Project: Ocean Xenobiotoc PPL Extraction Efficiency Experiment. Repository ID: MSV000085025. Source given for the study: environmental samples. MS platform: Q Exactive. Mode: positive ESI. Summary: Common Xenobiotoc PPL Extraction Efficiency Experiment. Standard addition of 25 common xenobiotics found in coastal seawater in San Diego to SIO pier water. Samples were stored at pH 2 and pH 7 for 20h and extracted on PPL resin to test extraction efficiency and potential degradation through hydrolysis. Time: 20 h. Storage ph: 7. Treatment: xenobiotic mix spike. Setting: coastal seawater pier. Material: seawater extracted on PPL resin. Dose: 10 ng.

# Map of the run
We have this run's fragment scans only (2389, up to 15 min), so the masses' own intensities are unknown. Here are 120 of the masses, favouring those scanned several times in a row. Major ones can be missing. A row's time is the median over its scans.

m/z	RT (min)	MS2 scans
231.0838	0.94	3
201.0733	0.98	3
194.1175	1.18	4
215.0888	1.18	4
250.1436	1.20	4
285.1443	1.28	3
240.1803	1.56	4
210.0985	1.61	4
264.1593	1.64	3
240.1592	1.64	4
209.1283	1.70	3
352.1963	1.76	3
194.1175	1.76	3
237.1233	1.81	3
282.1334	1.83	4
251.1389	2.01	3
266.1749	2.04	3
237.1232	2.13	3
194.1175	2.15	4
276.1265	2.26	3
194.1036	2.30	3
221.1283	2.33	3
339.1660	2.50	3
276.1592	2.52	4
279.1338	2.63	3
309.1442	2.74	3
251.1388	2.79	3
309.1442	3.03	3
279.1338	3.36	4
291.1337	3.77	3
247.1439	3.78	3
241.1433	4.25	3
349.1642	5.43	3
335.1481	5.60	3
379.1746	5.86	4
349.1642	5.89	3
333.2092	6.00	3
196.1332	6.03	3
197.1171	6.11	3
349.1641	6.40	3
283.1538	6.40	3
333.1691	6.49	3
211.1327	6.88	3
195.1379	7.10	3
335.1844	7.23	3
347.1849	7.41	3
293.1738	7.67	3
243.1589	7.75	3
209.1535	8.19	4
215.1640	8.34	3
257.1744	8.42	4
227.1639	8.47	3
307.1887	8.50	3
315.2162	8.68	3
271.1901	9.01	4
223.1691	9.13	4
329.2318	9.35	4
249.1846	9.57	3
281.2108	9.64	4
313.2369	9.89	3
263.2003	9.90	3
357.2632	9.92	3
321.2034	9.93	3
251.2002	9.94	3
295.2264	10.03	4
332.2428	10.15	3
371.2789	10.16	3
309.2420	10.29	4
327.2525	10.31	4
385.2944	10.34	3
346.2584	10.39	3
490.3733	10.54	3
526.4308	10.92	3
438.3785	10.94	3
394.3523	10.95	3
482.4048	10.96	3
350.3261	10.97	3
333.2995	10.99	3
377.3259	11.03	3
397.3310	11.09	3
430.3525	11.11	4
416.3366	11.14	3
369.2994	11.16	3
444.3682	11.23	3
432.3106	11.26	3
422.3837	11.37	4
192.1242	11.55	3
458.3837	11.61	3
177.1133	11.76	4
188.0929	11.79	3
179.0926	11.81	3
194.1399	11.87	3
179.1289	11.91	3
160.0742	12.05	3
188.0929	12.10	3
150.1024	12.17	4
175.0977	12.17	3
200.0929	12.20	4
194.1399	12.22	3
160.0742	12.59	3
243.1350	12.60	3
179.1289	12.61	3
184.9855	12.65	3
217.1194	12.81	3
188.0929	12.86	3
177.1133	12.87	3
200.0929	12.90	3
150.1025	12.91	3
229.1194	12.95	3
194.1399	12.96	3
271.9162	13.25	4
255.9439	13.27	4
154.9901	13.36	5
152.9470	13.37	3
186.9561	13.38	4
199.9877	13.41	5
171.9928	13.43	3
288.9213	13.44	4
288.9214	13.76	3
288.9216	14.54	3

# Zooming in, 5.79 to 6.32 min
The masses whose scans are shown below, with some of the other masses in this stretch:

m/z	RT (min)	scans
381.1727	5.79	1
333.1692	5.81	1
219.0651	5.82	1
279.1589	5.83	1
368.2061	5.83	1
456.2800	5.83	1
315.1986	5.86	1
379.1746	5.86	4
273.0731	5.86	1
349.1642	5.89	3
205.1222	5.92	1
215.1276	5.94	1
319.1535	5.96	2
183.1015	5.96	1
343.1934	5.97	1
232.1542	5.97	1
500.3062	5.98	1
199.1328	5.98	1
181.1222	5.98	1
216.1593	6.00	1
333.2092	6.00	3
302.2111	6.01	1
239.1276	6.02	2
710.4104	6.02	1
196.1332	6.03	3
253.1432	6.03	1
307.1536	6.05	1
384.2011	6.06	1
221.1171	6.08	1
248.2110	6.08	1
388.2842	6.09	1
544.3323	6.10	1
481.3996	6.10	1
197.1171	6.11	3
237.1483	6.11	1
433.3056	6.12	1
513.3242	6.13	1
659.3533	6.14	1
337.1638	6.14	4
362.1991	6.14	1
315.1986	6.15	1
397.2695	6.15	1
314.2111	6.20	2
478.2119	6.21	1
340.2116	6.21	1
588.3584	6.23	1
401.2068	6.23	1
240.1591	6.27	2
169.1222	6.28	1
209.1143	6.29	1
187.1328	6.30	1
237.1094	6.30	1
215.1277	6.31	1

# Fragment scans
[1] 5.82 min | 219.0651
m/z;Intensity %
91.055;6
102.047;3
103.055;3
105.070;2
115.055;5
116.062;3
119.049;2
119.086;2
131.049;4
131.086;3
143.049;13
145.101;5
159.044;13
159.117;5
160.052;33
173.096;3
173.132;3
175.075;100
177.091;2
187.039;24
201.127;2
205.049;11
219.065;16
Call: Composition C12H11O4+; not identified further. Confidence 1.00.
Peak assignments:
219.065 precursor
205.049 C11H9O4+ (loss of CH2)
187.039 C11H7O3+ (loss of CH4O)
175.075 C11H11O2+ (loss of CO2)
160.052 C10H8O2+•
159.044 C10H7O2+ (loss of C2H4O2)
143.049 C10H7O+ (loss of C2H4O3)
115.055 C9H7+
91.055 C7H7+

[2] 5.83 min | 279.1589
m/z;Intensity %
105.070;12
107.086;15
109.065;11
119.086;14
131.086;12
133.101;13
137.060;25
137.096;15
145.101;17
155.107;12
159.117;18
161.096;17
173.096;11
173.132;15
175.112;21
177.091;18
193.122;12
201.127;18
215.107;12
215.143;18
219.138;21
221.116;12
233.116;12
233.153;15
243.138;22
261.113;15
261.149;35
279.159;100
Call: Likely formula C16H22O4 ([M+H]+, ion C16H23O4+). Confidence 0.72.
Peak assignments:
279.159 precursor
261.149 C16H21O3+ (loss of H2O)
243.138 C16H19O2+ (loss of 2 H2O)
233.153 C15H21O2+ (loss of CH2O2)
219.138 C14H19O2+ (loss of C2H4O2)
215.143 C15H19O+ (loss of CH2O2 + H2O)
215.107 C14H15O2+
201.127 C14H17O+ (loss of C2H6O3)
193.122 C12H17O2+ (loss of C4H6O2)
177.091 C11H13O2+
175.112 C12H15O+
173.132 C13H17+
173.096 C12H13O+
161.096 C11H13O+
159.117 C12H15+
155.107 C9H15O2+
145.101 C11H13+
137.096 C9H13O+
137.060 C8H9O2+
131.086 C10H11+
119.086 C9H11+
109.065 C7H9O+
107.086 C8H11+
105.070 C8H9+

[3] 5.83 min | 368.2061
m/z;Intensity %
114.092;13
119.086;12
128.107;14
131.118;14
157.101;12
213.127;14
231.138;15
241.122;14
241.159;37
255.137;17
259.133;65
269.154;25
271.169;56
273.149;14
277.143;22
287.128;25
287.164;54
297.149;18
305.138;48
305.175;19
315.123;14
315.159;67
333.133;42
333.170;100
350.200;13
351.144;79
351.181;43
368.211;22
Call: Likely formula C19H26O6 ([M+NH4]+, ion C19H30NO6+). Confidence 0.98.
Peak assignments:
368.211 precursor
351.181 C19H27O6+ (loss of NH3)
333.170 C19H25O5+ (loss of H2O + NH3)
315.159 C19H23O4+ (loss of 2 H2O + NH3)
305.175 C18H25O4+ (loss of CH5NO2)
305.138 C17H21O5+
297.149 C19H21O3+
287.164 C18H23O3+
287.128 C17H19O4+
277.143 C16H21O4+ (loss of C3H9NO2)
273.149 C17H21O3+
271.169 C18H23O2+
269.154 C18H21O2+
259.133 C16H19O3+
241.159 C17H21O+
241.122 C16H17O2+
231.138 C15H19O2+
157.101 C12H13+
119.086 C9H11+

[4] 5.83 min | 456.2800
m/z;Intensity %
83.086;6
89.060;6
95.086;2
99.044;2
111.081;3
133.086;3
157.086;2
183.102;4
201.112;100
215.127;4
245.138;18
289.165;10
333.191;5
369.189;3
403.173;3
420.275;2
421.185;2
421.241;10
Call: Likely formula C20H38O10 ([M+NH4]+, ion C20H42NO10+). Confidence 0.98.
Candidates for C20H38O10 [M+NH4]+, with the chance of each:
O=C(O)CCCCCCC(=O)OCCOCCOCCOCCOCCOCCO (in silico): 18%
not listed: 82%
Peak assignments:
245.138 C12H21O5+
215.127 C11H19O4+
201.112 C10H17O4+
183.102 C10H15O3+
89.060 C4H9O2+
83.086 C6H11+

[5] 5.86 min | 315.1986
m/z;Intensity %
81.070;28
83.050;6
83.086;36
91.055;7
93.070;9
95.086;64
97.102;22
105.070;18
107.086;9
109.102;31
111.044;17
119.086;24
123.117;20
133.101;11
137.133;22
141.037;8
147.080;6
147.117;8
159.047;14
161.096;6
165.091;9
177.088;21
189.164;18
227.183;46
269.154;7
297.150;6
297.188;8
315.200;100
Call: The ion is best explained as C17H31O3S+.
Peak assignments:
315.200 precursor
297.188 C17H29O2S+ (loss of H2O)
227.183 C14H27S+ (loss of C3H4O3)
189.164 C14H21+
165.091 C10H13O2+
161.096 C11H13O+
159.047 C7H11O2S+
147.117 C11H15+
147.080 C10H11O+
141.037 C7H9OS+
137.133 C10H17+
123.117 C9H15+
119.086 C9H11+
111.044 C6H7O2+
109.102 C8H13+
107.086 C8H11+
105.070 C8H9+
97.102 C7H13+
95.086 C7H11+
93.070 C7H9+
91.055 C7H7+
83.086 C6H11+
83.050 C5H7O+
81.070 C6H9+

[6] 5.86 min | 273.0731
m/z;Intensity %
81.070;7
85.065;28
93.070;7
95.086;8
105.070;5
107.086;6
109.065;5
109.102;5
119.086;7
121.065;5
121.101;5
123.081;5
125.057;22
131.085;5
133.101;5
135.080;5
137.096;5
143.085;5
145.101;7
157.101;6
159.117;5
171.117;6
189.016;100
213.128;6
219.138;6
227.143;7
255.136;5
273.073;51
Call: Likely formula C13H14O5 ([M+Na]+, ion C13H14NaO5+). Confidence 0.90.
Peak assignments:
273.073 precursor
189.016 C8H6NaO4+ (loss of C5H8O)
145.101 C11H13+
143.085 C11H11+
137.096 C9H13O+
135.080 C9H11O+
131.085 C10H11+
125.057 C5H10NaO2+
123.081 C8H11O+
121.065 C8H9O+
119.086 C9H11+
109.065 C7H9O+
107.086 C8H11+
105.070 C8H9+
95.086 C7H11+
93.070 C7H9+
85.065 C5H9O+
81.070 C6H9+

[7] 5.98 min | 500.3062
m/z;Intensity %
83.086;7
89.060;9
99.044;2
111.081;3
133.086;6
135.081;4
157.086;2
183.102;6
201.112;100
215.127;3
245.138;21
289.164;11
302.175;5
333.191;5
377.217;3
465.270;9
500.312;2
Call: Likely formula C22H42O11 ([M+NH4]+, ion C22H46NO11+). Confidence 0.87.
Peak assignments:
500.312 precursor
465.270 C22H41O10+ (loss of H2O + NH3)
245.138 C12H21O5+
201.112 C10H17O4+
183.102 C10H15O3+
135.081 C9H11O+
89.060 C4H9O2+
83.086 C6H11+

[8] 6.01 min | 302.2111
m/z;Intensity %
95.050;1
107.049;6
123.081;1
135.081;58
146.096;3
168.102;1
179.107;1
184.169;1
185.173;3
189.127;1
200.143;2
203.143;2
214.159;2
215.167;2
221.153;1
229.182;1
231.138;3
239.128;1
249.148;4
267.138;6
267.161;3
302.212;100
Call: Composition C19H28NO2+; not identified further. Confidence 0.94.
Peak assignments:
302.212 precursor
231.138 C15H19O2+ (loss of C4H9N)
146.096 C10H12N+
135.081 C9H11O+
107.049 C7H7O+

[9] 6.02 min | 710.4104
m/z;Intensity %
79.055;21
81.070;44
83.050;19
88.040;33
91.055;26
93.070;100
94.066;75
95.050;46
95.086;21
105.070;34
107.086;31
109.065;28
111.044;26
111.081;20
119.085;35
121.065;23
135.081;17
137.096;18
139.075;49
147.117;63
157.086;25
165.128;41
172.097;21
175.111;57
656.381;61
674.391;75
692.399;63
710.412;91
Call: Composition C37H60NO12+; not identified further. Confidence 0.97.
Peak assignments:
710.412 precursor
674.391 C37H56NO10+ (loss of 2 H2O)
656.381 C37H54NO9+ (loss of 3 H2O)
175.111 C12H15O+
172.097 C8H14NO3+
165.128 C11H17O+
157.086 C8H13O3+
147.117 C11H15+
139.075 C8H11O2+
137.096 C9H13O+
135.081 C9H11O+
121.065 C8H9O+
119.085 C9H11+
111.081 C7H11O+
111.044 C6H7O2+
109.065 C7H9O+
107.086 C8H11+
105.070 C8H9+
95.086 C7H11+
95.050 C6H7O+
94.066 C6H8N+
93.070 C7H9+
91.055 C7H7+
88.040 C3H6NO2+
83.050 C5H7O+
81.070 C6H9+
79.055 C6H7+

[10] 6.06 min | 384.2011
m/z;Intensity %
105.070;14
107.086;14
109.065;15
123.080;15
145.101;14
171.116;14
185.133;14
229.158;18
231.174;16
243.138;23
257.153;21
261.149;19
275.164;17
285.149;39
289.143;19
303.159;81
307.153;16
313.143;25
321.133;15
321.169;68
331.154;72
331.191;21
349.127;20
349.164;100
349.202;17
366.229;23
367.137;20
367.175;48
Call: Likely formula C19H26O7 ([M+NH4]+, ion C19H30NO7+). Confidence 0.96.
Peak assignments:
367.175 C19H27O7+ (loss of NH3)
349.164 C19H25O6+ (loss of H2O + NH3)
331.154 C19H23O5+ (loss of 2 H2O + NH3)
313.143 C19H21O4+
289.143 C17H21O4+
285.149 C18H21O3+
275.164 C17H23O3+
261.149 C16H21O3+
257.153 C17H21O2+
243.138 C16H19O2+
231.174 C16H23O+
229.158 C16H21O+
185.133 C14H17+
171.116 C13H15+
145.101 C11H13+
123.080 C8H11O+
109.065 C7H9O+
107.086 C8H11+
105.070 C8H9+

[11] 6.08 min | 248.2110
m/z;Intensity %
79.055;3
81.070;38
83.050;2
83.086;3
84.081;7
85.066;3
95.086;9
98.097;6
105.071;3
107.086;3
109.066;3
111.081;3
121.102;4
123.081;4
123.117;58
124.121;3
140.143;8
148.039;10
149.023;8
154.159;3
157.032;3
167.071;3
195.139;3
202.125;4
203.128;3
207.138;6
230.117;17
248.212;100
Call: Likely formula C15H25N3 ([M+H]+, ion C15H26N3+). Confidence 0.80.
Peak assignments:
248.212 precursor
154.159 C10H20N+ (loss of C5H6N2)
140.143 C9H18N+
123.117 C9H15+
107.086 C8H11+
105.071 C8H9+
98.097 C6H12N+
95.086 C7H11+
84.081 C5H10N+
83.086 C6H11+
81.070 C6H9+
79.055 C6H7+

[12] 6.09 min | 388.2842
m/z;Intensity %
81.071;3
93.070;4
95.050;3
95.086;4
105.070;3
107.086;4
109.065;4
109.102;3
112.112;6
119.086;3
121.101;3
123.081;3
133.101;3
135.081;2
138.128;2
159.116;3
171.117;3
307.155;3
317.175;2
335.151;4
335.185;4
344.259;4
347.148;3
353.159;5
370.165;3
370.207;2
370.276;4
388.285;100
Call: Composition C24H38NO3+; not identified further. Confidence 0.99.
Peak assignments:
388.285 precursor
344.259 C22H34NO2+ (loss of C2H4O)
171.117 C13H15+
159.116 C12H15+
138.128 C9H16N+
135.081 C9H11O+
123.081 C8H11O+
119.086 C9H11+
112.112 C7H14N+
109.102 C8H13+
109.065 C7H9O+
107.086 C8H11+
105.070 C8H9+
95.086 C7H11+
95.050 C6H7O+
93.070 C7H9+
81.071 C6H9+

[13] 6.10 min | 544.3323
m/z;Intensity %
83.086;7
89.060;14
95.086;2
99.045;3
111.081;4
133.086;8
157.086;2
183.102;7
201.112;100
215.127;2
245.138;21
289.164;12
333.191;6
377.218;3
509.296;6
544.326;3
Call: [M+NH4]+ of C24H46O12; best candidate, uncertain: O=C(CCCCCCC(=O)OCCOCCOCCOCCO)OCCOCCOCCOCCO. Confidence 0.62. Class: Fatty Acyls.
Candidates for C24H46O12 [M+NH4]+, with the chance of each:
O=C(CCCCCCC(=O)OCCOCCOCCOCCO)OCCOCCOCCOCCO: 62%
not listed: 38%
Peak assignments:
509.296 C24H45O11+ (loss of H2O + NH3)
289.164 C14H25O6+
245.138 C12H21O5+
201.112 C10H17O4+
183.102 C10H15O3+
89.060 C4H9O2+
83.086 C6H11+

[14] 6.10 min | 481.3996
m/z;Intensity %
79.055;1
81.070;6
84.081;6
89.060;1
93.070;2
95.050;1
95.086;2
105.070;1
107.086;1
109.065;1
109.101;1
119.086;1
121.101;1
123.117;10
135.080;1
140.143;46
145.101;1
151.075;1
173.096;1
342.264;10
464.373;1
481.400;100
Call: Composition C28H53N2O4+; not identified further. Confidence 1.00.
Peak assignments:
481.400 precursor
140.143 C9H18N+
123.117 C9H15+
95.086 C7H11+
84.081 C5H10N+
81.070 C6H9+

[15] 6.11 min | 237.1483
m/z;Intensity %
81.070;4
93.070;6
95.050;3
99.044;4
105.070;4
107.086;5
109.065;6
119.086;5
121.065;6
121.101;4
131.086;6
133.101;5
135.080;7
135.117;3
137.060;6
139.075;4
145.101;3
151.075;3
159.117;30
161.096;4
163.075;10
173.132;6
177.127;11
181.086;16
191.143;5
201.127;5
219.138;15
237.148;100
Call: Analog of parthenolide (C=C1C(=O)OC2C1CCC(C)=CCCC1(C)OC21); mass difference -12.0000, -C. So [M+H]+ of C14H20O3. Treat the relationship as a lead only.
Peak assignments:
237.148 precursor
219.138 C14H19O2+ (loss of H2O)
201.127 C14H17O+ (loss of 2 H2O)
191.143 C13H19O+ (loss of CH2O2)
177.127 C12H17O+ (loss of C2H4O2)
173.132 C13H17+ (loss of CH2O2 + H2O)
163.075 C10H11O2+ (loss of C4H10O)
161.096 C11H13O+ (loss of C3H8O2)
159.117 C12H15+ (loss of C2H6O3)
151.075 C9H11O2+ (loss of C5H10O)
145.101 C11H13+ (loss of C3H8O3)
139.075 C8H11O2+ (loss of C6H10O)
137.060 C8H9O2+
135.117 C10H15+
135.080 C9H11O+
131.086 C10H11+
121.065 C8H9O+
119.086 C9H11+
109.065 C7H9O+
107.086 C8H11+
105.070 C8H9+
93.070 C7H9+
81.070 C6H9+

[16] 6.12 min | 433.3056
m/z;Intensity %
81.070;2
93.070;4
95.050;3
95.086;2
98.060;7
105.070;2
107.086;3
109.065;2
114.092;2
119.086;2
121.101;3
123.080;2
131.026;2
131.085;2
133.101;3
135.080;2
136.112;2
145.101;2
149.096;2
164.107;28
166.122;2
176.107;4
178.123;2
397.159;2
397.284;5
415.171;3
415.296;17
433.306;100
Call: Composition C25H41N2O4+; not identified further. Confidence 1.00.
Peak assignments:
433.306 precursor
415.296 C25H39N2O3+ (loss of H2O)
178.123 C11H16NO+
176.107 C11H14NO+
166.122 C10H16NO+
164.107 C10H14NO+
149.096 C10H13O+
145.101 C11H13+
136.112 C9H14N+
135.080 C9H11O+
131.085 C10H11+
123.080 C8H11O+
119.086 C9H11+
114.092 C6H12NO+
109.065 C7H9O+
107.086 C8H11+
105.070 C8H9+
98.060 C5H8NO+
95.086 C7H11+
95.050 C6H7O+
93.070 C7H9+
81.070 C6H9+

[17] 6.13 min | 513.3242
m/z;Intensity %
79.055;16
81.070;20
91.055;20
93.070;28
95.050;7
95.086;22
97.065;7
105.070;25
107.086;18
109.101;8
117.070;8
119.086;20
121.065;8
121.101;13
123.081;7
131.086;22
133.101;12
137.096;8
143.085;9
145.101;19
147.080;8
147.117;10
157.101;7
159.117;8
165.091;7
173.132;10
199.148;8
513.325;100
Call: By mass alone: 159.117 C12H15+, 157.101 C12H13+, 147.117 C11H15+, 147.080 C10H11O+, 145.101 C11H13+, 137.096 C9H13O+, 131.086 C10H11+, 123.081 C8H11O+, 121.065 C8H9O+, 119.086 C9H11+, 117.070 C9H9+, 109.101 C8H13+, 107.086 C8H11+, 105.070 C8H9+, 97.065 C6H9O+, 95.086 C7H11+, 95.050 C6H7O+, 93.070 C7H9+, 91.055 C7H7+, 81.070 C6H9+, 79.055 C6H7+. Commonly read as 91.055 (benzyl or tropylium), though other structures fit.

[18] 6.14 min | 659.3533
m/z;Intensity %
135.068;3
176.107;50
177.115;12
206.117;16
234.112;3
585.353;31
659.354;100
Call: Candidate ion formulas, none certain: C35H51N2O10+, score 0.34.

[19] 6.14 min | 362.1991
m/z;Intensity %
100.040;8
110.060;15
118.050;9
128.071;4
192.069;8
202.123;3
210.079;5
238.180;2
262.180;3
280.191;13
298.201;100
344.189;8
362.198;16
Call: Level 4: C17H31NO5S | [M+H]+.
Peak assignments:
362.198 precursor
344.189 C17H30NO4S+ (loss of H2O)
298.201 C16H28NO4+ (loss of CH4OS)
280.191 C16H26NO3+
210.079 C7H16NO4S+
192.069 C7H14NO3S+
128.071 C6H10NO2+
118.050 C4H8NO3+
110.060 C6H8NO+
100.040 C4H6NO2+

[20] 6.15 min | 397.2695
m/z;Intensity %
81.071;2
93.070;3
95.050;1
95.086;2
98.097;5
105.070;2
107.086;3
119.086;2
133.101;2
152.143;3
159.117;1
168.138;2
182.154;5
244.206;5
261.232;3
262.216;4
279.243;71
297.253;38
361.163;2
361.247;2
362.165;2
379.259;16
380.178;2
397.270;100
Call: Likely formula C21H36N2O5 ([M+H]+, ion C21H37N2O5+). Confidence 0.86.
Peak assignments:
397.270 precursor
379.259 C21H35N2O4+ (loss of H2O)
297.253 C17H33N2O2+
279.243 C17H31N2O+
262.216 C17H28NO+
261.232 C17H29N2+
244.206 C17H26N+
182.154 C11H20NO+
98.097 C6H12N+

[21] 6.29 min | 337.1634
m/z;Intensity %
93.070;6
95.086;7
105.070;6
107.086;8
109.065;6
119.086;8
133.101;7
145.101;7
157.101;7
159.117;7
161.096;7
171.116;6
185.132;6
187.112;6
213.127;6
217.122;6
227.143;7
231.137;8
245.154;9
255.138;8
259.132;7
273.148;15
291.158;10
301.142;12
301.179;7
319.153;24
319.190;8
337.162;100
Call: Candidate ion formulas, none certain: C17H22N4NaO2+, score 0.10. Losses from the precursor: H2O to 319.153, 2 H2O to 301.142, CH2O2 to 291.158, CH2O2 + H2O to 273.148. By mass alone: 161.096 C11H13O+, 159.117 C12H15+, 157.101 C12H13+, 145.101 C11H13+, 119.086 C9H11+, 109.065 C7H9O+, 107.086 C8H11+, 105.070 C8H9+, 95.086 C7H11+, 93.070 C7H9+.

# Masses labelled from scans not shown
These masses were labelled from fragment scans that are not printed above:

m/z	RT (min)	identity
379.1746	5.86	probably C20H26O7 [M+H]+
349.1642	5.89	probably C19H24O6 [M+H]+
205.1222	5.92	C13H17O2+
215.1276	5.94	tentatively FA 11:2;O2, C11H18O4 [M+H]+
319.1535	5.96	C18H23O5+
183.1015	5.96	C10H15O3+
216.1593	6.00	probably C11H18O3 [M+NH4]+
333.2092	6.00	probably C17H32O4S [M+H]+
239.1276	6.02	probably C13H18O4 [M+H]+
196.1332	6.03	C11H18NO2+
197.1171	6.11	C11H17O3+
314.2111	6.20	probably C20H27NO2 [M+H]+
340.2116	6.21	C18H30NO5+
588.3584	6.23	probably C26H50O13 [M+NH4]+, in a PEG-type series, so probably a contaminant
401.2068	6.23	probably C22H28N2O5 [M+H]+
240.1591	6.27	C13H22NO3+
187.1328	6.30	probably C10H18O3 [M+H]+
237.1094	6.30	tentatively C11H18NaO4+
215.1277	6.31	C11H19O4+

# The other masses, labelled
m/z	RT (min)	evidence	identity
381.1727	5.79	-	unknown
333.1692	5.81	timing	probably [M+H-H2O]+ of the molecule that gives 368.2061 (C19H26O6)
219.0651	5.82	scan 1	C12H11O4+
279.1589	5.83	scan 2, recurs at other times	probably C16H22O4 [M+H]+ (perhaps background, or a peak's tail)
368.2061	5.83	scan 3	probably C19H26O6 [M+NH4]+
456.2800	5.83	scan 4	probably C20H38O10 [M+NH4]+, in a PEG-type series, so probably a contaminant
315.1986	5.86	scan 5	C17H31O3S+
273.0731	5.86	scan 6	probably C13H14O5 [M+Na]+
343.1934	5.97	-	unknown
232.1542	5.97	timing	probably [M+NH4]+ of the molecule that gives 215.1276 (tentatively FA 11:2;O2)
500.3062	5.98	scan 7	probably C22H42O11 [M+NH4]+, in a PEG-type series, so probably a contaminant
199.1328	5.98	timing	probably [M+H]+ of the molecule that gives 216.1593 (C11H18O3)
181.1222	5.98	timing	probably [M+H-H2O]+ of the molecule that gives 216.1593 (C11H18O3)
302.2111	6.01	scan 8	C19H28NO2+
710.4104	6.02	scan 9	C37H60NO12+
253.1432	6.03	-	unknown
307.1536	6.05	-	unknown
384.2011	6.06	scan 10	probably C19H26O7 [M+NH4]+
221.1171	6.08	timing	probably [M+H-H2O]+ of the molecule that gives 239.1276 (C13H18O4)
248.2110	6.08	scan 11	probably C15H25N3 [M+H]+
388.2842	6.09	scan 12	C24H38NO3+
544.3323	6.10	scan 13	tentatively O=C(CCCCCCC(=O)OCCOCCOCCOCCO)OCCOCCOCCOCCO, C24H46O12 [M+NH4]+, usually a lab contaminant
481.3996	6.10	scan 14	C28H53N2O4+
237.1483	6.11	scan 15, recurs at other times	probably C14H20O3 [M+H]+ (perhaps background, or a peak's tail)
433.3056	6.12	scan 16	C25H41N2O4+
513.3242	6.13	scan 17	unknown
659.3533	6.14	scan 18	unknown
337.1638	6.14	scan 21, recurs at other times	unknown (perhaps background, or a peak's tail)
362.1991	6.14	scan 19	probably C17H31NO5S [M+H]+
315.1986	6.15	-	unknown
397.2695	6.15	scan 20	probably C21H36N2O5 [M+H]+
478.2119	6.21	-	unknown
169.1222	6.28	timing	probably [M+H-H2O]+ of the molecule that gives 187.1328 (C10H18O3)
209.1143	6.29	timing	probably [M+Na]+ of the molecule that gives 187.1328 (C10H18O3)

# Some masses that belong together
- At 5.83 min, 2 masses probably come from one molecule, C19H26O6: 368.2061 [M+NH4]+ and 333.1692 [M+H-H2O]+.
- At 5.94 min, 2 masses probably come from one molecule, tentatively FA 11:2;O2 (C11H18O4): 215.1276 [M+H]+ and 232.1542 [M+NH4]+.
- At 6.00 min, 3 masses probably come from one molecule, C11H18O3: 216.1593 [M+NH4]+, 199.1328 [M+H]+ and 181.1222 [M+H-H2O]+.
- At 6.02 min, 2 masses probably come from one molecule, C13H18O4: 239.1276 [M+H]+ and 221.1171 [M+H-H2O]+.
- At 6.30 min, 3 masses probably come from one molecule, C10H18O3: 187.1328 [M+H]+, 209.1143 [M+Na]+ and 169.1222 [M+H-H2O]+.